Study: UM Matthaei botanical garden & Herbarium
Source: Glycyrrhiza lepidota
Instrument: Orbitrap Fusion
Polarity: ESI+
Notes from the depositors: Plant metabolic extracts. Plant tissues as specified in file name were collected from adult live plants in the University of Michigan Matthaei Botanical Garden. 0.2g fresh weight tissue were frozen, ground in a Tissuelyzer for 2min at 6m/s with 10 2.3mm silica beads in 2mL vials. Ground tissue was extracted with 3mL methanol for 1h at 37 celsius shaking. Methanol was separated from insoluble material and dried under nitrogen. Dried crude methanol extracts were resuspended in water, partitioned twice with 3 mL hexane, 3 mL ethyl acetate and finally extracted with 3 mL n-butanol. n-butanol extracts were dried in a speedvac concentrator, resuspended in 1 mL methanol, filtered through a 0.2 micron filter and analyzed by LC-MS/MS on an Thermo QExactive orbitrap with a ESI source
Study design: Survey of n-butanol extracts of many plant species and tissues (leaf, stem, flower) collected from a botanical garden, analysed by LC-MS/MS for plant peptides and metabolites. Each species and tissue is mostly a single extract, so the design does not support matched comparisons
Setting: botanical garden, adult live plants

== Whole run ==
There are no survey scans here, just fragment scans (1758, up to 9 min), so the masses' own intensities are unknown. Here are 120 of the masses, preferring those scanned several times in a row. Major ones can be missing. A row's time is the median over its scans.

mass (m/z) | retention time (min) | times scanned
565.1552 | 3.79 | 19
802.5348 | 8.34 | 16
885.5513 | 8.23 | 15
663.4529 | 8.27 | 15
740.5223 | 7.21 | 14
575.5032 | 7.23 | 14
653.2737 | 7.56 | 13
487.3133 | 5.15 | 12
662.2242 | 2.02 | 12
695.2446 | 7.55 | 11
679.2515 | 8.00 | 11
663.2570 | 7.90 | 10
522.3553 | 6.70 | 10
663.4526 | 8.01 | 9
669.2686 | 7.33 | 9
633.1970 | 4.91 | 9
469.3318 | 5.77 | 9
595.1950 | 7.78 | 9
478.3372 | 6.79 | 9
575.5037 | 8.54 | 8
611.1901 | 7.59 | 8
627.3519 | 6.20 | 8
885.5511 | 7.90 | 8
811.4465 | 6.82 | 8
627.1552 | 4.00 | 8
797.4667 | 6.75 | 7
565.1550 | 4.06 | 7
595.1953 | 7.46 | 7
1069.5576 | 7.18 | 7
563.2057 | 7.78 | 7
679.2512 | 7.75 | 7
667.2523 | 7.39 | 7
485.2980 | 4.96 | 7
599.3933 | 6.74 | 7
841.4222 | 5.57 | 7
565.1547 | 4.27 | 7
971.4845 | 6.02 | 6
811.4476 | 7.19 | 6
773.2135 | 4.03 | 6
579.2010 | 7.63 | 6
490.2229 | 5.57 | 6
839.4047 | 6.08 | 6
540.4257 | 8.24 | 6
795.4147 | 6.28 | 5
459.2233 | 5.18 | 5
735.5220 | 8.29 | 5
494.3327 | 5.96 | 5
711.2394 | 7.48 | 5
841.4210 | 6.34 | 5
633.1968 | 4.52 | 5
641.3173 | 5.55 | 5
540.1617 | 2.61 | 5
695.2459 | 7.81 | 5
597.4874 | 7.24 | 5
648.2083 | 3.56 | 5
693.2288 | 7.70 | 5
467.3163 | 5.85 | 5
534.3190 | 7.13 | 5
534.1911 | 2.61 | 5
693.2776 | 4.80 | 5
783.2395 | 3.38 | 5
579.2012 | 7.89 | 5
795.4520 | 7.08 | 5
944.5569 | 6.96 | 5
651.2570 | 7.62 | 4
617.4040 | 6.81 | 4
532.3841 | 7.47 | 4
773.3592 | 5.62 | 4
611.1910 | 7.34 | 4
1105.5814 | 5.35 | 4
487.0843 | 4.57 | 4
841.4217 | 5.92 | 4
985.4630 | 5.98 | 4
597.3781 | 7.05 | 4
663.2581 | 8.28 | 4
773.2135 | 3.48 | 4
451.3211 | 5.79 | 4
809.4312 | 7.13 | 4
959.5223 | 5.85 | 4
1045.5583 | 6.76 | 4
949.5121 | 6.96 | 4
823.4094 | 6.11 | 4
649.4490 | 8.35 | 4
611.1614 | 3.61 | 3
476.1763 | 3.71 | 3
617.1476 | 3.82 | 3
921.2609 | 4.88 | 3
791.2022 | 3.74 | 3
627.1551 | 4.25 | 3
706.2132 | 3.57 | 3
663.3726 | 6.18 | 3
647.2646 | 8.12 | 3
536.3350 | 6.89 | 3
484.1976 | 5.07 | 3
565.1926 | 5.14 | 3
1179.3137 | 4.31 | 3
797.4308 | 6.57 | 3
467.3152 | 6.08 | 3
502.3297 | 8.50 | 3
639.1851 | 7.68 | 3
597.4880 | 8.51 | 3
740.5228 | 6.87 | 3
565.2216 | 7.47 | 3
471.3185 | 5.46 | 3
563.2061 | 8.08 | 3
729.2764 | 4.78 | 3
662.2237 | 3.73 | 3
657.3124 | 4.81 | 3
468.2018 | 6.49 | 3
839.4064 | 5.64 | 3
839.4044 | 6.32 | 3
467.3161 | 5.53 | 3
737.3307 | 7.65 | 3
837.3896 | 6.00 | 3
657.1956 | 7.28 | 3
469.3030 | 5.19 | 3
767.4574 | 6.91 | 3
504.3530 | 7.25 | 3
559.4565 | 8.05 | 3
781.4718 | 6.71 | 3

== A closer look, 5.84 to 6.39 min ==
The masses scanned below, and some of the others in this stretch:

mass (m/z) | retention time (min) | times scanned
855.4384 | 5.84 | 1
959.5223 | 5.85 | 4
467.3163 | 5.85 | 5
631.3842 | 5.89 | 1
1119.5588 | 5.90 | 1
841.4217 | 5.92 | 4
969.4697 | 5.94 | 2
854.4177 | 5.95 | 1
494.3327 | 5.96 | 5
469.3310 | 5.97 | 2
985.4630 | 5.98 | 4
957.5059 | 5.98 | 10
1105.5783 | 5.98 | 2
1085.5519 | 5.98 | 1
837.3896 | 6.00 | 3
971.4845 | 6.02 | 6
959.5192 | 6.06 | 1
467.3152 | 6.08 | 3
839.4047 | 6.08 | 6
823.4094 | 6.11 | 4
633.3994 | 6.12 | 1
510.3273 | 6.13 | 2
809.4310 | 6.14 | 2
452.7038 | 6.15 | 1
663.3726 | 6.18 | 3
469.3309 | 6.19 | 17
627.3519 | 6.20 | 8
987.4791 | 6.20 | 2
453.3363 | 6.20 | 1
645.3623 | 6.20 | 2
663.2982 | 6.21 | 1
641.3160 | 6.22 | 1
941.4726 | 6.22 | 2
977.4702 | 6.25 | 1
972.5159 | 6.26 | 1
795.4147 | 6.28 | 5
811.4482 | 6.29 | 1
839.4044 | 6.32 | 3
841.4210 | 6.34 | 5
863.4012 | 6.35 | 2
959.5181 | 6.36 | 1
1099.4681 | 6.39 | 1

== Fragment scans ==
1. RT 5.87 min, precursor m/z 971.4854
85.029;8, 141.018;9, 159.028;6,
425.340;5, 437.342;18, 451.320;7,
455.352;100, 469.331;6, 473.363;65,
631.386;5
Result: The ion is C48H75O20+. This scan alone may not settle the call. Confidence 0.96.
Peak assignments: m/z 85.029 C4H5O2+ | m/z 141.018 C6H5O4+ | m/z 159.028 C6H7O5+ | m/z 425.340 C29H45O2+ | m/z 437.342 C30H45O2+ | m/z 451.320 C30H43O3+ | m/z 455.352 C30H47O3+ | m/z 469.331 C30H45O4+ | m/z 473.363 C30H49O4+ | m/z 631.386 C36H55O9+

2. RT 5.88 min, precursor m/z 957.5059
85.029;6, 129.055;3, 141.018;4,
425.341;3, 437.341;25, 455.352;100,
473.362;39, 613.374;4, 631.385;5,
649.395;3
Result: Ion C48H77O19+, likely [M+H]+ of C48H76O19; structure open. Confidence 0.93.
Peak assignments: m/z 85.029 C4H5O2+ | m/z 141.018 C6H5O4+ | m/z 437.341 C30H45O2+ | m/z 455.352 C30H47O3+ | m/z 473.362 C30H49O4+ | m/z 631.385 C36H55O9+
Chance of each structure for C48H76O19 [M+H]+: CC1OC(OC2C(OC3C(OC4CCC5(C)C(CCC6(C)C5CC=C5C7CC(C)(C)CC(O)C7(C)CC(=O)C56C)C4(C)CO)OC(C(=O)O)C(O)C3O)OC(CO)C(O)C2O)C(O)C(O)C1O (0.07) | CC1OC(OC2C(OC3C(OC4CCC5(C)C(CCC6(C)C5C(=O)C=C5C7CC(C)(C)CC(O)C7(C)CCC56C)C4(C)CO)OC(C(=O)O)C(O)C3O)OC(CO)C(O)C2O)C(O)C(O)C1O (0.04) | not listed (0.89)

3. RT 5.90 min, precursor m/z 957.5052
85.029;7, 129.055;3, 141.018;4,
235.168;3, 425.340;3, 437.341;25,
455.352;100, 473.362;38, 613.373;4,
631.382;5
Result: Ion C48H77O19+, likely [M+H]+ of C48H76O19; structure open. Confidence 0.93.
Peak assignments: m/z 85.029 C4H5O2+ | m/z 141.018 C6H5O4+ | m/z 437.341 C30H45O2+ | m/z 455.352 C30H47O3+ | m/z 473.362 C30H49O4+ | m/z 613.373 C36H53O8+ | m/z 631.382 C36H55O9+
Chance of each structure for C48H76O19 [M+H]+: CC1OC(OC2C(OC3C(OC4CCC5(C)C(CCC6(C)C5CC=C5C7CC(C)(C)CC(O)C7(C)CC(=O)C56C)C4(C)CO)OC(C(=O)O)C(O)C3O)OC(CO)C(O)C2O)C(O)C(O)C1O (0.07) | CC1OC(OC2C(OC3C(OC4CCC5(C)C(CCC6(C)C5C(=O)C=C5C7CC(C)(C)CC(O)C7(C)CCC56C)C4(C)CO)OC(C(=O)O)C(O)C3O)OC(CO)C(O)C2O)C(O)C(O)C1O (0.04) | not listed (0.89)

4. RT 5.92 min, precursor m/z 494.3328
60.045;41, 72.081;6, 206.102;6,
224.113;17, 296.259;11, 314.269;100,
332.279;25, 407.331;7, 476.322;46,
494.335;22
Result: Ion C24H48NO9+, likely [M+H]+ of C24H47NO9; structure open. Confidence 0.73.
Peak assignments: m/z 60.045 C2H6NO+ | m/z 72.081 C4H10N+ | m/z 206.102 C8H16NO5+ | m/z 224.113 C8H18NO6+ | m/z 296.259 C18H34NO2+ | m/z 314.269 C18H36NO3+ | m/z 332.279 C18H38NO4+ | m/z 476.322 C24H46NO8+ (loss of H2O) | m/z 494.335 precursor

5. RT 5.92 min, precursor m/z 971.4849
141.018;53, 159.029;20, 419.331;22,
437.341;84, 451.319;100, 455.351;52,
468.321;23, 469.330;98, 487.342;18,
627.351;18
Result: Best ion formula, uncertain: C48H75O20+. Confidence 0.81.
Peak assignments: m/z 141.018 C6H5O4+ | m/z 159.029 C6H7O5+ | m/z 419.331 C30H43O+ | m/z 437.341 C30H45O2+ | m/z 451.319 C30H43O3+ | m/z 455.351 C30H47O3+ | m/z 468.321 C30H44O4+• | m/z 469.330 C30H45O4+ | m/z 487.342 C30H47O5+ | m/z 627.351 C36H51O9+
Chance of each structure for C48H74O20 [M+H]+: CC1OC(OC2C(OC3C(OC4CCC5(C)C(CCC6(C)C5CC=C5C7CC(C)(CO)C(O)CC78CC(OC8=O)C56C)C4(C)C)OC(C(=O)O)C(O)C3O)OC(CO)C(O)C2O)C(O)C(O)C1O (0.20) | Uralsaponin S, CC1OC(OC2C(OC3C(OC4CCC5(C)C(CCC6(C)C5C(=O)C=C5C7CC(C)(C(=O)O)C(O)CC7(C)CCC56C)C4(C)C)OC(C(=O)O)C(O)C3O)OC(CO)C(O)C2O)C(O)C(O)C1O (0.14) | CC1OC(OC2C(OC3C(OC4CCC5(C)C(CCC6(C)C5CC=C5C7CC(C)(C(=O)O)CC(=O)C7(C)CCC56C)C4(C)CO)OC(C(=O)O)C(O)C3O)OC(CO)C(O)C2O)C(O)C(O)C1O (0.09) | CC1OC(OC2C(OC3C(OC4CCC5(C)C(CCC6(C)C5CC=C5C7CC8(CO)CC(OC8=O)C7(C)CCC56C)C4(C)CO)OC(C(=O)O)C(O)C3O)OC(CO)C(O)C2O)C(O)C(O)C1O (0.04) | not listed (0.53)

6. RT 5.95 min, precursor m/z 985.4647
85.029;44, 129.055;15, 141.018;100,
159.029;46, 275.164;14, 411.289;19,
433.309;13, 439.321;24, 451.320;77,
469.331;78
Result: Tentatively CC1OC(OC2C(OC3C(OC4CCC5(C)C(CCC6(C)C5CC=C5C7CC(C)(C(=O)O)CC(=O)C7(C)CCC56C)C4(C)CO)OC(C(=O)O)C(O)C3O)OC(C(=O)O)C(O)C2O)C(O)C(O)C1O or a related isomer (C48H72O21, [M+H]+). Confidence 0.51. Class: Prenol lipids.
Peak assignments: m/z 85.029 C4H5O2+ | m/z 129.055 C6H9O3+ | m/z 141.018 C6H5O4+ | m/z 159.029 C6H7O5+ | m/z 275.164 C17H23O3+ | m/z 411.289 C27H39O3+ | m/z 433.309 C30H41O2+ | m/z 439.321 C29H43O3+ | m/z 451.320 C30H43O3+ | m/z 469.331 C30H45O4+
Chance of each structure for C48H72O21 [M+H]+: CC1OC(OC2C(OC3C(OC4CCC5(C)C(CCC6(C)C5CC=C5C7CC(C)(C(=O)O)CC(=O)C7(C)CCC56C)C4(C)CO)OC(C(=O)O)C(O)C3O)OC(C(=O)O)C(O)C2O)C(O)C(O)C1O (0.22) | not listed (0.78)

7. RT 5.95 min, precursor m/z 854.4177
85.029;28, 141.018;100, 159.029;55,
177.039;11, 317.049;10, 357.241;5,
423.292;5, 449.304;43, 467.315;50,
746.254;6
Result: Best ion formula, uncertain: C42H64NO17+. Confidence 0.80.
Peak assignments: m/z 85.029 C4H5O2+ | m/z 141.018 C6H5O4+ | m/z 159.029 C6H7O5+ | m/z 177.039 C6H9O6+ | m/z 317.049 C12H13O10+ | m/z 357.241 C23H33O3+ | m/z 449.304 C30H41O3+ | m/z 467.315 C30H43O4+
Chance of each structure for C42H60O17 [M+NH4]+: CC1(C)C(OC2OC(C(=O)O)C(O)C(O)C2OC2OC(C(=O)O)C(O)C(O)C2O)CCC2(C)C1CCC1(C)C2C(=O)C=C2C3CC4(CO)CC(OC4=O)C3(C)CCC21C (0.11) | CC12CC(OC1=O)C1(C)CCC3(C)C(=CC(=O)C4C5(C)CCC(OC6OC(C(=O)O)C(O)C(O)C6OC6OC(C(=O)O)C(O)C(O)C6O)C(C)(CO)C5CCC43C)C1C2 (0.08) | not listed (0.81)

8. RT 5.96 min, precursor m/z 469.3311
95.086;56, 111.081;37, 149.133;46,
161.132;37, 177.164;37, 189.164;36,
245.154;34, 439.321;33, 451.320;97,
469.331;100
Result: The ion is C30H45O4+. Confidence 1.00. Class: Prenol lipids. May be an in-source fragment.
Peak assignments: m/z 95.086 C7H11+ | m/z 111.081 C7H11O+ | m/z 149.133 C11H17+ | m/z 161.132 C12H17+ | m/z 177.164 C13H21+ | m/z 189.164 C14H21+ | m/z 245.154 C16H21O2+ | m/z 439.321 C29H43O3+ (loss of CH2O) | m/z 451.320 C30H43O3+ (loss of H2O) | m/z 469.331 precursor

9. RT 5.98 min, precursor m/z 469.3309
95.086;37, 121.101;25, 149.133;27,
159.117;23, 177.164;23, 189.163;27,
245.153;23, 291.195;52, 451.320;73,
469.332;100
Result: The ion is C30H45O4+. May be an in-source fragment. Confidence 0.99.
Peak assignments: m/z 95.086 C7H11+ | m/z 121.101 C9H13+ | m/z 149.133 C11H17+ | m/z 159.117 C12H15+ | m/z 177.164 C13H21+ | m/z 189.163 C14H21+ | m/z 245.153 C16H21O2+ | m/z 291.195 C18H27O3+ | m/z 451.320 C30H43O3+ (loss of H2O) | m/z 469.332 precursor

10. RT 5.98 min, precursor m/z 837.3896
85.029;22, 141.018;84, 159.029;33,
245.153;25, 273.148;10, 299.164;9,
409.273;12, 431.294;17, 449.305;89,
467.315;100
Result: Tentatively CC1(C(=O)O)CC(=O)C2(C)CCC3(C)C(=C2C1)C=CC1C2(C)CCC(OC4OC(C(=O)O)C(O)C(O)C4OC4OC(C(=O)O)C(O)C(O)C4O)C(C)(CO)C2CCC13C or a related isomer (C42H60O17, [M+H]+). Confidence 0.50.
Peak assignments: m/z 85.029 C4H5O2+ | m/z 141.018 C6H5O4+ | m/z 159.029 C6H7O5+ | m/z 245.153 C16H21O2+ | m/z 273.148 C17H21O3+ | m/z 299.164 C19H23O3+ | m/z 409.273 C27H37O3+ | m/z 431.294 C30H39O2+ | m/z 449.305 C30H41O3+ | m/z 467.315 C30H43O4+
Chance of each structure for C42H60O17 [M+H]+: CC1(C(=O)O)CC(=O)C2(C)CCC3(C)C(=C2C1)C=CC1C2(C)CCC(OC4OC(C(=O)O)C(O)C(O)C4OC4OC(C(=O)O)C(O)C(O)C4O)C(C)(CO)C2CCC13C (0.13) | not listed (0.87)

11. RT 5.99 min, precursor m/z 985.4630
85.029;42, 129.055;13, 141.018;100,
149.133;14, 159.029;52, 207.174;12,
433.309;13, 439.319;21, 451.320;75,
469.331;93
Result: Tentatively CC1OC(OC2C(OC3C(OC4CCC5(C)C(CCC6(C)C5CC=C5C7CC(C)(C(=O)O)CC(=O)C7(C)CCC56C)C4(C)CO)OC(C(=O)O)C(O)C3O)OC(C(=O)O)C(O)C2O)C(O)C(O)C1O or a related isomer (C48H72O21, [M+H]+). Confidence 0.51. Class: Prenol lipids.
Peak assignments: m/z 85.029 C4H5O2+ | m/z 129.055 C6H9O3+ | m/z 141.018 C6H5O4+ | m/z 149.133 C11H17+ | m/z 159.029 C6H7O5+ | m/z 207.174 C14H23O+ | m/z 433.309 C30H41O2+ | m/z 439.319 C29H43O3+ | m/z 451.320 C30H43O3+ | m/z 469.331 C30H45O4+
Chance of each structure for C48H72O21 [M+H]+: CC1OC(OC2C(OC3C(OC4CCC5(C)C(CCC6(C)C5CC=C5C7CC(C)(C(=O)O)CC(=O)C7(C)CCC56C)C4(C)CO)OC(C(=O)O)C(O)C3O)OC(C(=O)O)C(O)C2O)C(O)C(O)C1O (0.22) | not listed (0.78)

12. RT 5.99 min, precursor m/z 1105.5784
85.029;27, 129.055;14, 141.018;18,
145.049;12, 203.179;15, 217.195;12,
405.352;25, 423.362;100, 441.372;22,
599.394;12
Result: Ion C54H89O23+, likely [M+H]+ of C54H88O23; structure open. Confidence 0.98. Class: Prenol lipids.
Peak assignments: m/z 85.029 C4H5O2+ | m/z 129.055 C6H9O3+ | m/z 141.018 C6H5O4+ | m/z 145.049 C6H9O4+ | m/z 203.179 C15H23+ | m/z 217.195 C16H25+ | m/z 405.352 C30H45+ | m/z 423.362 C30H47O+ | m/z 441.372 C30H49O2+
Chance of each structure for C54H88O23 [M+H]+: Primulic acid, CC1OC(OC2C(OC3CCC4(C)C(CCC5(C)C4CC=C4C6CC(C)(C)CCC6(CO)C(O)CC45C)C3(C)C)OC(C(=O)O)C(OC3OC(COC4OC(CO)C(O)C(O)C4O)C(O)C(O)C3O)C2O)C(O)C(O)C1O (0.26) | CC1OC(OC2C(OC3OC(CO)C(O)C(O)C3OC3OC(CO)C(O)C(O)C3O)OC(C(=O)OC3CCC4(C)C(CCC5(C)C4CC=C4C6CC(C)(C)CCC6(CO)C(O)CC45C)C3(C)C)C(O)C2O)C(O)C(O)C1O (0.06) | not listed (0.68)

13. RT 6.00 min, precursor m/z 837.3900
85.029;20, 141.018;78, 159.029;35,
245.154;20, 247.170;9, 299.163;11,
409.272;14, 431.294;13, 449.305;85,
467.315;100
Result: Tentatively CC1(C(=O)O)CC(=O)C2(C)CCC3(C)C(=C2C1)C=CC1C2(C)CCC(OC4OC(C(=O)O)C(O)C(O)C4OC4OC(C(=O)O)C(O)C(O)C4O)C(C)(CO)C2CCC13C or a related isomer (C42H60O17, [M+H]+). Confidence 0.50.
Peak assignments: m/z 85.029 C4H5O2+ | m/z 141.018 C6H5O4+ | m/z 159.029 C6H7O5+ | m/z 245.154 C16H21O2+ | m/z 247.170 C16H23O2+ | m/z 299.163 C19H23O3+ | m/z 409.272 C27H37O3+ | m/z 431.294 C30H39O2+ | m/z 449.305 C30H41O3+ | m/z 467.315 C30H43O4+
Chance of each structure for C42H60O17 [M+H]+: CC1(C(=O)O)CC(=O)C2(C)CCC3(C)C(=C2C1)C=CC1C2(C)CCC(OC4OC(C(=O)O)C(O)C(O)C4OC4OC(C(=O)O)C(O)C(O)C4O)C(C)(CO)C2CCC13C (0.13) | not listed (0.87)

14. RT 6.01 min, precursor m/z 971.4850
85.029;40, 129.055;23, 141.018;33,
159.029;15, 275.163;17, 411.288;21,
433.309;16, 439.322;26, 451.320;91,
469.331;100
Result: Tentatively CC1OC(OC2C(OC3C(OC4CCC5(C)C(CCC6(C)C5CC=C5C7CC(C)(C(=O)O)CC(=O)C7(C)CCC56C)C4(C)CO)OC(C(=O)O)C(O)C3O)OC(CO)C(O)C2O)C(O)C(O)C1O or a related isomer (C48H74O20, [M+H]+). Confidence 0.51.
Peak assignments: m/z 85.029 C4H5O2+ | m/z 129.055 C6H9O3+ | m/z 141.018 C6H5O4+ | m/z 159.029 C6H7O5+ | m/z 275.163 C17H23O3+ | m/z 411.288 C27H39O3+ | m/z 433.309 C30H41O2+ | m/z 439.322 C29H43O3+ | m/z 451.320 C30H43O3+ | m/z 469.331 C30H45O4+

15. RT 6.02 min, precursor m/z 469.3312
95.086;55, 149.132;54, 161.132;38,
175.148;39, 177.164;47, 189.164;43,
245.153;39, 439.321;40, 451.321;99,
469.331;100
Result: The ion is C30H45O4+. Confidence 1.00. Class: Prenol lipids. May be an in-source fragment.
Peak assignments: m/z 95.086 C7H11+ | m/z 149.132 C11H17+ | m/z 161.132 C12H17+ | m/z 175.148 C13H19+ | m/z 177.164 C13H21+ | m/z 189.164 C14H21+ | m/z 245.153 C16H21O2+ | m/z 439.321 C29H43O3+ (loss of CH2O) | m/z 451.321 C30H43O3+ (loss of H2O) | m/z 469.331 precursor

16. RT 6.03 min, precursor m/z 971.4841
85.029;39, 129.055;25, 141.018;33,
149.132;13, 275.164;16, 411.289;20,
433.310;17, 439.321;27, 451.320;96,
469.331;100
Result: Tentatively CC1OC(OC2C(OC3C(OC4CCC5(C)C(CCC6(C)C5CC=C5C7CC(C)(C(=O)O)CC(=O)C7(C)CCC56C)C4(C)CO)OC(C(=O)O)C(O)C3O)OC(CO)C(O)C2O)C(O)C(O)C1O or a related isomer (C48H74O20, [M+H]+). Confidence 0.51.
Peak assignments: m/z 85.029 C4H5O2+ | m/z 129.055 C6H9O3+ | m/z 141.018 C6H5O4+ | m/z 149.132 C11H17+ | m/z 275.164 C17H23O3+ | m/z 411.289 C27H39O3+ | m/z 433.310 C30H41O2+ | m/z 439.321 C29H43O3+ | m/z 451.320 C30H43O3+ | m/z 469.331 C30H45O4+

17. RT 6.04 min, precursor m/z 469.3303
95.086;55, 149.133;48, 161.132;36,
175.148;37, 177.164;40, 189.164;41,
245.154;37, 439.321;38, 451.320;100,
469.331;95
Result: The ion is C30H45O4+. Confidence 1.00. Class: Prenol lipids. May be an in-source fragment.
Peak assignments: m/z 95.086 C7H11+ | m/z 149.133 C11H17+ | m/z 161.132 C12H17+ | m/z 175.148 C13H19+ | m/z 177.164 C13H21+ | m/z 189.164 C14H21+ | m/z 245.154 C16H21O2+ | m/z 439.321 C29H43O3+ (loss of CH2O) | m/z 451.320 C30H43O3+ (loss of H2O) | m/z 469.331 precursor

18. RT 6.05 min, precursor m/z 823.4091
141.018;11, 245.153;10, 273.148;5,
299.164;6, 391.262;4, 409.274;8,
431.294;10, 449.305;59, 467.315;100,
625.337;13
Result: Ion C42H63O16+, likely [M+H]+ of C42H62O16; structure open. Confidence 0.82.
Peak assignments: m/z 141.018 C6H5O4+ | m/z 245.153 C16H21O2+ | m/z 273.148 C17H21O3+ | m/z 299.164 C19H23O3+ | m/z 391.262 C27H35O2+ | m/z 409.274 C27H37O3+ | m/z 431.294 C30H39O2+ | m/z 449.305 C30H41O3+ | m/z 467.315 C30H43O4+ | m/z 625.337 C36H49O9+
Chance of each structure for C42H62O16 [M+H]+: CC1(C(=O)O)CC(=O)C2(C)CCC3(C)C(=C2C1)C=CC1C2(C)CCC(OC4OC(C(=O)O)C(O)C(O)C4OC4OC(CO)C(O)C(O)C4O)C(C)(CO)C2CCC13C (in silico) (0.13) | not listed (0.87)

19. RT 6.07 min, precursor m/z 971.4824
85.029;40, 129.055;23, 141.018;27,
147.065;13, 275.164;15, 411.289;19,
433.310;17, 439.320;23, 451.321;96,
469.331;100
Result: Tentatively CC1OC(OC2C(OC3C(OC4CCC5(C)C(CCC6(C)C5CC=C5C7CC(C)(C(=O)O)CC(=O)C7(C)CCC56C)C4(C)CO)OC(C(=O)O)C(O)C3O)OC(CO)C(O)C2O)C(O)C(O)C1O or a related isomer (C48H74O20, [M+H]+). Confidence 0.51.
Peak assignments: m/z 85.029 C4H5O2+ | m/z 129.055 C6H9O3+ | m/z 141.018 C6H5O4+ | m/z 147.065 C6H11O4+ | m/z 275.164 C17H23O3+ | m/z 411.289 C27H39O3+ | m/z 433.310 C30H41O2+ | m/z 439.320 C29H43O3+ | m/z 451.321 C30H43O3+ | m/z 469.331 C30H45O4+

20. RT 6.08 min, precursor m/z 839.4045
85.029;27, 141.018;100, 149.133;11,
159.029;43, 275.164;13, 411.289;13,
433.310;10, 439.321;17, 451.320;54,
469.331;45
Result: Tentatively CC1(C(=O)O)CC(=O)C2(C)CCC3(C)C(=CCC4C5(C)CCC(OC6OC(C(=O)O)C(O)C(O)C6OC6OC(C(=O)O)C(O)C(O)C6O)C(C)(CO)C5CCC43C)C2C1 or a related isomer (C42H62O17, [M+H]+). Confidence 0.51. Class: Prenol lipids.
Peak assignments: m/z 85.029 C4H5O2+ | m/z 141.018 C6H5O4+ | m/z 149.133 C11H17+ | m/z 159.029 C6H7O5+ | m/z 275.164 C17H23O3+ | m/z 411.289 C27H39O3+ | m/z 433.310 C30H41O2+ | m/z 439.321 C29H43O3+ | m/z 451.320 C30H43O3+ | m/z 469.331 C30H45O4+
Chance of each structure for C42H62O17 [M+H]+: CC1(C(=O)O)CC(=O)C2(C)CCC3(C)C(=CCC4C5(C)CCC(OC6OC(C(=O)O)C(O)C(O)C6OC6OC(C(=O)O)C(O)C(O)C6O)C(C)(CO)C5CCC43C)C2C1 (0.33) | not listed (0.67)

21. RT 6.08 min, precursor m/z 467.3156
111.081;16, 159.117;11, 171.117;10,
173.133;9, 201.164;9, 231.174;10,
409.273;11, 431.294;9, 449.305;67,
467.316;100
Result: The ion is C30H43O4+. May be an in-source fragment. Confidence 1.00.
Peak assignments: m/z 111.081 C7H11O+ | m/z 159.117 C12H15+ | m/z 171.117 C13H15+ | m/z 173.133 C13H17+ | m/z 201.164 C15H21+ | m/z 231.174 C16H23O+ | m/z 409.273 C27H37O3+ (loss of C3H6O) | m/z 431.294 C30H39O2+ (loss of 2 H2O) | m/z 449.305 C30H41O3+ (loss of H2O) | m/z 467.316 precursor

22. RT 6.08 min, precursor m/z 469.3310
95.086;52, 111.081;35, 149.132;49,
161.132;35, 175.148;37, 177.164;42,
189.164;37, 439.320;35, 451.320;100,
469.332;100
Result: The ion is C30H45O4+. Confidence 1.00. Class: Prenol lipids. May be an in-source fragment.
Peak assignments: m/z 95.086 C7H11+ | m/z 111.081 C7H11O+ | m/z 149.132 C11H17+ | m/z 161.132 C12H17+ | m/z 175.148 C13H19+ | m/z 177.164 C13H21+ | m/z 189.164 C14H21+ | m/z 439.320 C29H43O3+ (loss of CH2O) | m/z 451.320 C30H43O3+ (loss of H2O) | m/z 469.332 precursor

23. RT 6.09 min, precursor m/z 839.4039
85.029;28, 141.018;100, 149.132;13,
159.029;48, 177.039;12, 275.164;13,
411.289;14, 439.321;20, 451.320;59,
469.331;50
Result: Tentatively CC1(C(=O)O)CC(=O)C2(C)CCC3(C)C(=CCC4C5(C)CCC(OC6OC(C(=O)O)C(O)C(O)C6OC6OC(C(=O)O)C(O)C(O)C6O)C(C)(CO)C5CCC43C)C2C1 or a related isomer (C42H62O17, [M+H]+). Confidence 0.51. Class: Prenol lipids.
Peak assignments: m/z 85.029 C4H5O2+ | m/z 141.018 C6H5O4+ | m/z 149.132 C11H17+ | m/z 159.029 C6H7O5+ | m/z 177.039 C6H9O6+ | m/z 275.164 C17H23O3+ | m/z 411.289 C27H39O3+ | m/z 439.321 C29H43O3+ | m/z 451.320 C30H43O3+ | m/z 469.331 C30H45O4+
Chance of each structure for C42H62O17 [M+H]+: CC1(C(=O)O)CC(=O)C2(C)CCC3(C)C(=CCC4C5(C)CCC(OC6OC(C(=O)O)C(O)C(O)C6OC6OC(C(=O)O)C(O)C(O)C6O)C(C)(CO)C5CCC43C)C2C1 (0.33) | not listed (0.67)

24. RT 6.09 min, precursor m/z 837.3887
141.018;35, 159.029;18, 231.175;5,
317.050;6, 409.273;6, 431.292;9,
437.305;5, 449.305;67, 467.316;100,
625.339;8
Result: Ion C42H61O17+, likely [M+H]+ of C42H60O17; structure open. Confidence 0.96.
Peak assignments: m/z 141.018 C6H5O4+ | m/z 159.029 C6H7O5+ | m/z 231.175 C16H23O+ | m/z 317.050 C12H13O10+ | m/z 409.273 C27H37O3+ | m/z 431.292 C30H39O2+ | m/z 437.305 C29H41O3+ | m/z 449.305 C30H41O3+ | m/z 467.316 C30H43O4+ | m/z 625.339 C36H49O9+
Chance of each structure for C42H60O17 [M+H]+: CC1(C(=O)O)CC(=O)C2(C)CCC3(C)C(=C2C1)C=CC1C2(C)CCC(OC4OC(C(=O)O)C(O)C(O)C4OC4OC(C(=O)O)C(O)C(O)C4O)C(C)(CO)C2CCC13C (0.13) | not listed (0.87)

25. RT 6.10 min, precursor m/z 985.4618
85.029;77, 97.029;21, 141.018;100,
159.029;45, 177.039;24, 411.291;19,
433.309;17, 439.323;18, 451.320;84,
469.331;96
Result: Tentatively CC1OC(OC2C(OC3C(OC4CCC5(C)C(CCC6(C)C5CC=C5C7CC(C)(C(=O)O)CC(=O)C7(C)CCC56C)C4(C)CO)OC(C(=O)O)C(O)C3O)OC(C(=O)O)C(O)C2O)C(O)C(O)C1O or a related isomer (C48H72O21, [M+H]+). Confidence 0.51. Class: Prenol lipids.
Peak assignments: m/z 85.029 C4H5O2+ | m/z 97.029 C5H5O2+ | m/z 141.018 C6H5O4+ | m/z 159.029 C6H7O5+ | m/z 177.039 C6H9O6+ | m/z 411.291 C27H39O3+ | m/z 433.309 C30H41O2+ | m/z 439.323 C29H43O3+ | m/z 451.320 C30H43O3+ | m/z 469.331 C30H45O4+
Chance of each structure for C48H72O21 [M+H]+: CC1OC(OC2C(OC3C(OC4CCC5(C)C(CCC6(C)C5CC=C5C7CC(C)(C(=O)O)CC(=O)C7(C)CCC56C)C4(C)CO)OC(C(=O)O)C(O)C3O)OC(C(=O)O)C(O)C2O)C(O)C(O)C1O (0.22) | not listed (0.78)

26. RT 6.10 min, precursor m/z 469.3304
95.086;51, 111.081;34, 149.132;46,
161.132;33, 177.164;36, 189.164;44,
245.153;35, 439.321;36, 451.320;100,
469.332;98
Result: The ion is C30H45O4+. Confidence 1.00. Class: Prenol lipids. May be an in-source fragment.
Peak assignments: m/z 95.086 C7H11+ | m/z 111.081 C7H11O+ | m/z 149.132 C11H17+ | m/z 161.132 C12H17+ | m/z 177.164 C13H21+ | m/z 189.164 C14H21+ | m/z 245.153 C16H21O2+ | m/z 439.321 C29H43O3+ (loss of CH2O) | m/z 451.320 C30H43O3+ (loss of H2O) | m/z 469.332 precursor

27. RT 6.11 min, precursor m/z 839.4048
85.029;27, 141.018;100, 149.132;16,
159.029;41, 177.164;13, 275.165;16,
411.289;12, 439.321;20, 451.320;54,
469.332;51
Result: Tentatively CC1(C(=O)O)CC(=O)C2(C)CCC3(C)C(=CCC4C5(C)CCC(OC6OC(C(=O)O)C(O)C(O)C6OC6OC(C(=O)O)C(O)C(O)C6O)C(C)(CO)C5CCC43C)C2C1 or a related isomer (C42H62O17, [M+H]+). Confidence 0.51. Class: Prenol lipids.
Peak assignments: m/z 85.029 C4H5O2+ | m/z 141.018 C6H5O4+ | m/z 149.132 C11H17+ | m/z 159.029 C6H7O5+ | m/z 177.164 C13H21+ | m/z 275.165 C17H23O3+ | m/z 411.289 C27H39O3+ | m/z 439.321 C29H43O3+ | m/z 451.320 C30H43O3+ | m/z 469.332 C30H45O4+
Chance of each structure for C42H62O17 [M+H]+: CC1(C(=O)O)CC(=O)C2(C)CCC3(C)C(=CCC4C5(C)CCC(OC6OC(C(=O)O)C(O)C(O)C6OC6OC(C(=O)O)C(O)C(O)C6O)C(C)(CO)C5CCC43C)C2C1 (0.33) | not listed (0.67)

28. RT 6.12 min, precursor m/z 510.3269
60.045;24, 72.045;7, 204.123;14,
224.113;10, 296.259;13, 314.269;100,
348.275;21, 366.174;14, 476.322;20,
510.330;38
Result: Best ion formula, uncertain: C24H48NO10+. Confidence 0.51.
Peak assignments: m/z 60.045 C2H6NO+ | m/z 72.045 C3H6NO+ | m/z 204.123 C9H18NO4+ | m/z 224.113 C8H18NO6+ | m/z 296.259 C18H34NO2+ | m/z 314.269 C18H36NO3+ | m/z 348.275 C18H38NO5+ | m/z 366.174 C15H28NO9+ | m/z 510.330 precursor

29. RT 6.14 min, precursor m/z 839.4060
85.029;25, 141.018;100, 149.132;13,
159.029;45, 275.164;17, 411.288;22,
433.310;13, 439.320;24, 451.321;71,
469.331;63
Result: Tentatively CC1(C(=O)O)CC(=O)C2(C)CCC3(C)C(=CCC4C5(C)CCC(OC6OC(C(=O)O)C(O)C(O)C6OC6OC(C(=O)O)C(O)C(O)C6O)C(C)(CO)C5CCC43C)C2C1 or a related isomer (C42H62O17, [M+H]+). Confidence 0.51. Class: Prenol lipids.
Peak assignments: m/z 85.029 C4H5O2+ | m/z 141.018 C6H5O4+ | m/z 149.132 C11H17+ | m/z 159.029 C6H7O5+ | m/z 275.164 C17H23O3+ | m/z 411.288 C27H39O3+ | m/z 433.310 C30H41O2+ | m/z 439.320 C29H43O3+ | m/z 451.321 C30H43O3+ | m/z 469.331 C30H45O4+
Chance of each structure for C42H62O17 [M+H]+: CC1(C(=O)O)CC(=O)C2(C)CCC3(C)C(=CCC4C5(C)CCC(OC6OC(C(=O)O)C(O)C(O)C6OC6OC(C(=O)O)C(O)C(O)C6O)C(C)(CO)C5CCC43C)C2C1 (0.33) | not listed (0.67)

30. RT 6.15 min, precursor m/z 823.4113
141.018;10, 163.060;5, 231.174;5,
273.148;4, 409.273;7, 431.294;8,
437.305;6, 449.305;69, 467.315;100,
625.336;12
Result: Ion C42H63O16+, likely [M+H]+ of C42H62O16; structure open. Confidence 0.82.
Peak assignments: m/z 141.018 C6H5O4+ | m/z 163.060 C6H11O5+ | m/z 231.174 C16H23O+ | m/z 273.148 C17H21O3+ | m/z 409.273 C27H37O3+ | m/z 431.294 C30H39O2+ | m/z 437.305 C29H41O3+ | m/z 449.305 C30H41O3+ | m/z 467.315 C30H43O4+ | m/z 625.336 C36H49O9+
Chance of each structure for C42H62O16 [M+H]+: CC1(C(=O)O)CC(=O)C2(C)CCC3(C)C(=C2C1)C=CC1C2(C)CCC(OC4OC(C(=O)O)C(O)C(O)C4OC4OC(CO)C(O)C(O)C4O)C(C)(CO)C2CCC13C (in silico) (0.13) | not listed (0.87)

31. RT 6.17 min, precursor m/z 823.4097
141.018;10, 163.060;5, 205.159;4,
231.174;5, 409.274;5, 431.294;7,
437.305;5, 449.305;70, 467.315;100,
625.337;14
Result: Ion C42H63O16+, likely [M+H]+ of C42H62O16; structure open. Confidence 0.82.
Peak assignments: m/z 141.018 C6H5O4+ | m/z 163.060 C6H11O5+ | m/z 205.159 C14H21O+ | m/z 231.174 C16H23O+ | m/z 409.274 C27H37O3+ | m/z 431.294 C30H39O2+ | m/z 437.305 C29H41O3+ | m/z 449.305 C30H41O3+ | m/z 467.315 C30H43O4+ | m/z 625.337 C36H49O9+
Chance of each structure for C42H62O16 [M+H]+: CC1(C(=O)O)CC(=O)C2(C)CCC3(C)C(=C2C1)C=CC1C2(C)CCC(OC4OC(C(=O)O)C(O)C(O)C4OC4OC(CO)C(O)C(O)C4O)C(C)(CO)C2CCC13C (in silico) (0.13) | not listed (0.87)

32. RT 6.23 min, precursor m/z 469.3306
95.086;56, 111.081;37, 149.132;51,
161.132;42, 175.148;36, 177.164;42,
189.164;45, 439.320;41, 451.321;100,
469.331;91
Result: The ion is C30H45O4+. Confidence 1.00. Class: Prenol lipids. May be an in-source fragment.
Peak assignments: m/z 95.086 C7H11+ | m/z 111.081 C7H11O+ | m/z 149.132 C11H17+ | m/z 161.132 C12H17+ | m/z 175.148 C13H19+ | m/z 177.164 C13H21+ | m/z 189.164 C14H21+ | m/z 439.320 C29H43O3+ (loss of CH2O) | m/z 451.321 C30H43O3+ (loss of H2O) | m/z 469.331 precursor

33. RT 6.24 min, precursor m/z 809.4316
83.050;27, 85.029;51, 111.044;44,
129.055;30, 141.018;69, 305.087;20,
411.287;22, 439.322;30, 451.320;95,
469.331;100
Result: Ion C42H65O15+, likely [M+H]+ of C42H64O15; structure open. Confidence 0.96.
Peak assignments: m/z 83.050 C5H7O+ | m/z 85.029 C4H5O2+ | m/z 111.044 C6H7O2+ | m/z 129.055 C6H9O3+ | m/z 141.018 C6H5O4+ | m/z 305.087 C12H17O9+ | m/z 411.287 C27H39O3+ | m/z 439.322 C29H43O3+ | m/z 451.320 C30H43O3+ | m/z 469.331 C30H45O4+

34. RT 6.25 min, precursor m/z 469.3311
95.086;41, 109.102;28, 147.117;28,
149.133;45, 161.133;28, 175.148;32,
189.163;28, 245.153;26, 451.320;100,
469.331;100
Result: The ion is C30H45O4+. Confidence 1.00. Class: Prenol lipids. May be an in-source fragment.
Peak assignments: m/z 95.086 C7H11+ | m/z 109.102 C8H13+ | m/z 147.117 C11H15+ | m/z 149.133 C11H17+ | m/z 161.133 C12H17+ | m/z 175.148 C13H19+ | m/z 189.163 C14H21+ | m/z 245.153 C16H21O2+ | m/z 451.320 C30H43O3+ (loss of H2O) | m/z 469.331 precursor

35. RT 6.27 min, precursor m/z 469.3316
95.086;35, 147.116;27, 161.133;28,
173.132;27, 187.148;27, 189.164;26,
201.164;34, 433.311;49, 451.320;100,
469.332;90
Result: The ion is C30H45O4+. May be an in-source fragment. Confidence 1.00.
Peak assignments: m/z 95.086 C7H11+ | m/z 147.116 C11H15+ | m/z 161.133 C12H17+ | m/z 173.132 C13H17+ | m/z 187.148 C14H19+ | m/z 189.164 C14H21+ | m/z 201.164 C15H21+ | m/z 433.311 C30H41O2+ (loss of 2 H2O) | m/z 451.320 C30H43O3+ (loss of H2O) | m/z 469.332 precursor

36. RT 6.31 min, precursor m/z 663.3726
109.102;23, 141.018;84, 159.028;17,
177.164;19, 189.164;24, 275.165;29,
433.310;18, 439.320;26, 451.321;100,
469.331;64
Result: Ion C36H55O11+, likely [M+H]+ of C36H54O11; structure open. Confidence 0.92.
Peak assignments: m/z 109.102 C8H13+ | m/z 141.018 C6H5O4+ | m/z 159.028 C6H7O5+ | m/z 177.164 C13H21+ | m/z 189.164 C14H21+ | m/z 275.165 C17H23O3+ | m/z 433.310 C30H41O2+ | m/z 439.320 C29H43O3+ | m/z 451.321 C30H43O3+ | m/z 469.331 C30H45O4+
Chance of each structure for C36H54O11 [M+H]+: CC1(C(=O)O)CC(=O)C2(C)CCC3(C)C(=CCC4C5(C)CCC(OC6OC(C(=O)O)C(O)C(O)C6O)C(C)(CO)C5CCC43C)C2C1 (0.11) | not listed (0.89)

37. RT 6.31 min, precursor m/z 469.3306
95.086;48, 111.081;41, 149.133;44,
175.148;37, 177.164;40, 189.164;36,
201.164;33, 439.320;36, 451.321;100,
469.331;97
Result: The ion is C30H45O4+. Confidence 1.00. Class: Prenol lipids.
Peak assignments: m/z 95.086 C7H11+ | m/z 111.081 C7H11O+ | m/z 149.133 C11H17+ | m/z 175.148 C13H19+ | m/z 177.164 C13H21+ | m/z 189.164 C14H21+ | m/z 201.164 C15H21+ | m/z 439.320 C29H43O3+ (loss of CH2O) | m/z 451.321 C30H43O3+ (loss of H2O) | m/z 469.331 precursor

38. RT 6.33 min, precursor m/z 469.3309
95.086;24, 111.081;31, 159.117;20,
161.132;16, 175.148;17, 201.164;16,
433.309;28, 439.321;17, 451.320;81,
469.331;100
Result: The ion is C30H45O4+. Confidence 1.00.
Peak assignments: m/z 95.086 C7H11+ | m/z 111.081 C7H11O+ | m/z 159.117 C12H15+ | m/z 161.132 C12H17+ | m/z 175.148 C13H19+ | m/z 201.164 C15H21+ | m/z 433.309 C30H41O2+ (loss of 2 H2O) | m/z 439.321 C29H43O3+ (loss of CH2O) | m/z 451.320 C30H43O3+ (loss of H2O) | m/z 469.331 precursor

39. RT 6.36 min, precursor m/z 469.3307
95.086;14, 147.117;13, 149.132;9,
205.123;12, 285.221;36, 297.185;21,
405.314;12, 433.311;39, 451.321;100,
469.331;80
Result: The ion is C30H45O4+. Confidence 0.99.
Peak assignments: m/z 95.086 C7H11+ | m/z 147.117 C11H15+ | m/z 149.132 C11H17+ | m/z 205.123 C13H17O2+ | m/z 285.221 C20H29O+ | m/z 297.185 C20H25O2+ | m/z 405.314 C29H41O+ (loss of CH2O2 + H2O) | m/z 433.311 C30H41O2+ (loss of 2 H2O) | m/z 451.321 C30H43O3+ (loss of H2O) | m/z 469.331 precursor

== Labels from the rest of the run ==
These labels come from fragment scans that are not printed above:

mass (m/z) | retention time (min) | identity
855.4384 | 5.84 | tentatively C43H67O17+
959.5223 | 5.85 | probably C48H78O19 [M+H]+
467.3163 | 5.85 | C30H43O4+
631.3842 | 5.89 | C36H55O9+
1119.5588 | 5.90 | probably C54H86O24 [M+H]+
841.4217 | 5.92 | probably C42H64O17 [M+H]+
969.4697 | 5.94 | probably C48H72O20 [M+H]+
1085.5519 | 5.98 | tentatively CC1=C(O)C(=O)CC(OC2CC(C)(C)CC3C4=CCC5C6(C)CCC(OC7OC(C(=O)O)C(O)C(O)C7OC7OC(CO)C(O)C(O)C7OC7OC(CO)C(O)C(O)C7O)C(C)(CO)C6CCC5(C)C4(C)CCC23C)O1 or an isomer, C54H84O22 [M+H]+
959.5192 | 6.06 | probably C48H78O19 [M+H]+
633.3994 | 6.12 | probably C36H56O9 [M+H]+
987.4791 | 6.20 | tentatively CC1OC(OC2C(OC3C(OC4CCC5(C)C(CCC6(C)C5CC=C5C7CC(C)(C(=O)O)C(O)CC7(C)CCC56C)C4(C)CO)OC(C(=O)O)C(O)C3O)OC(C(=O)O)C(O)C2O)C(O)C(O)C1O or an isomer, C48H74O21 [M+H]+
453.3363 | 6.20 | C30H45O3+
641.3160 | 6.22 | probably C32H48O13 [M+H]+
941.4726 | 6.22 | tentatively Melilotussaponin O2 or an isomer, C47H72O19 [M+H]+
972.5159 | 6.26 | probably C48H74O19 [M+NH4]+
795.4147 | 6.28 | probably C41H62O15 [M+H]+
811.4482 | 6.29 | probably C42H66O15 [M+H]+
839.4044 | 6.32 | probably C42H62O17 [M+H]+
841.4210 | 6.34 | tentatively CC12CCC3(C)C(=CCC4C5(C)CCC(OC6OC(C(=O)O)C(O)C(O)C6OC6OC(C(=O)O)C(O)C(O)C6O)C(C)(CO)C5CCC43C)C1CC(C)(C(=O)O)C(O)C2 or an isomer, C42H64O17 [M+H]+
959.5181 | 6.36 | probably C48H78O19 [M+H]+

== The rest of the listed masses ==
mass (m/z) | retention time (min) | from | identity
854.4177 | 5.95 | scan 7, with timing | probably [M+NH4]+ of the molecule that gives 837.3896 (C42H60O17)
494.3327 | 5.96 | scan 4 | probably C24H47NO9 [M+H]+
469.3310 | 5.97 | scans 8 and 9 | C30H45O4+
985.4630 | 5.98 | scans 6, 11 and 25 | tentatively CC1OC(OC2C(OC3C(OC4CCC5(C)C(CCC6(C)C5CC=C5C7CC(C)(C(=O)O)CC(=O)C7(C)CCC56C)C4(C)CO)OC(C(=O)O)C(O)C3O)OC(C(=O)O)C(O)C2O)C(O)C(O)C1O or an isomer, C48H72O21 [M+H]+
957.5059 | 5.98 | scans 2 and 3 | probably C48H76O19 [M+H]+
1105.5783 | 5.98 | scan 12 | probably C54H88O23 [M+H]+
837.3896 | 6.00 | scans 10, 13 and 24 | tentatively CC1(C(=O)O)CC(=O)C2(C)CCC3(C)C(=C2C1)C=CC1C2(C)CCC(OC4OC(C(=O)O)C(O)C(O)C4OC4OC(C(=O)O)C(O)C(O)C4O)C(C)(CO)C2CCC13C or an isomer, C42H60O17 [M+H]+
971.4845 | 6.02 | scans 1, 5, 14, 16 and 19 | tentatively CC1OC(OC2C(OC3C(OC4CCC5(C)C(CCC6(C)C5CC=C5C7CC(C)(C(=O)O)CC(=O)C7(C)CCC56C)C4(C)CO)OC(C(=O)O)C(O)C3O)OC(CO)C(O)C2O)C(O)C(O)C1O or an isomer, C48H74O20 [M+H]+
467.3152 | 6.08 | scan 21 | C30H43O4+
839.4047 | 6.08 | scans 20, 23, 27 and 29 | tentatively CC1(C(=O)O)CC(=O)C2(C)CCC3(C)C(=CCC4C5(C)CCC(OC6OC(C(=O)O)C(O)C(O)C6OC6OC(C(=O)O)C(O)C(O)C6O)C(C)(CO)C5CCC43C)C2C1 or an isomer, C42H62O17 [M+H]+
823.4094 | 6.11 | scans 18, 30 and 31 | probably C42H62O16 [M+H]+
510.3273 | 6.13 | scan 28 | tentatively C24H48NO10+
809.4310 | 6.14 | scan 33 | probably C42H64O15 [M+H]+
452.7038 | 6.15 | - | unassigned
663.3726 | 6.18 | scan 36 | probably C36H54O11 [M+H]+
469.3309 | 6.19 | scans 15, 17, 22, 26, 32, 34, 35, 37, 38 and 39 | C30H45O4+
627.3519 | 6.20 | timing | probably [M+H-2H2O]+ of the molecule that gives 663.3726 (C36H54O11)
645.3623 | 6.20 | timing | probably [M+H-H2O]+ of the molecule that gives 663.3726 (C36H54O11)
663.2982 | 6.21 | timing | probably [M+Na]+ of the molecule that gives 641.3160 (C32H48O13)
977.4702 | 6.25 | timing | probably [M+Na]+ of the molecule that gives 972.5159 (C48H74O19)
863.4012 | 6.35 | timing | probably [M+Na]+ of the molecule that gives 841.4210 (C42H64O17)
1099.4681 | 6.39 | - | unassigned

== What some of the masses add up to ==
- At 6.00 min, 2 masses probably come from one molecule, tentatively CC1(C(=O)O)CC(=O)C2(C)CCC3(C)C(=C2C1)C=CC1C2(C)CCC(OC4OC(C(=O)O)C(O)C(O)C4OC4OC(C(=O)O)C(O)C(O)C4O)C(C)(CO)C2CCC13C or an isomer (C42H60O17): 837.3896 [M+H]+ and 854.4177 [M+NH4]+.
- At 6.18 min, 3 masses probably come from one molecule, C36H54O11: 663.3726 [M+H]+, 645.3623 [M+H-H2O]+ and 627.3519 [M+H-2H2O]+.
- At 6.22 min, 2 masses probably come from one molecule, C32H48O13: 641.3160 [M+H]+ and 663.2982 [M+Na]+.
- At 6.26 min, 2 masses probably come from one molecule, C48H74O19: 972.5159 [M+NH4]+ and 977.4702 [M+Na]+.
- At 6.34 min, 2 masses probably come from one molecule, tentatively CC12CCC3(C)C(=CCC4C5(C)CCC(OC6OC(C(=O)O)C(O)C(O)C6OC6OC(C(=O)O)C(O)C(O)C6O)C(C)(CO)C5CCC43C)C1CC(C)(C(=O)O)C(O)C2 or an isomer (C42H64O17): 841.4210 [M+H]+ and 863.4012 [M+Na]+.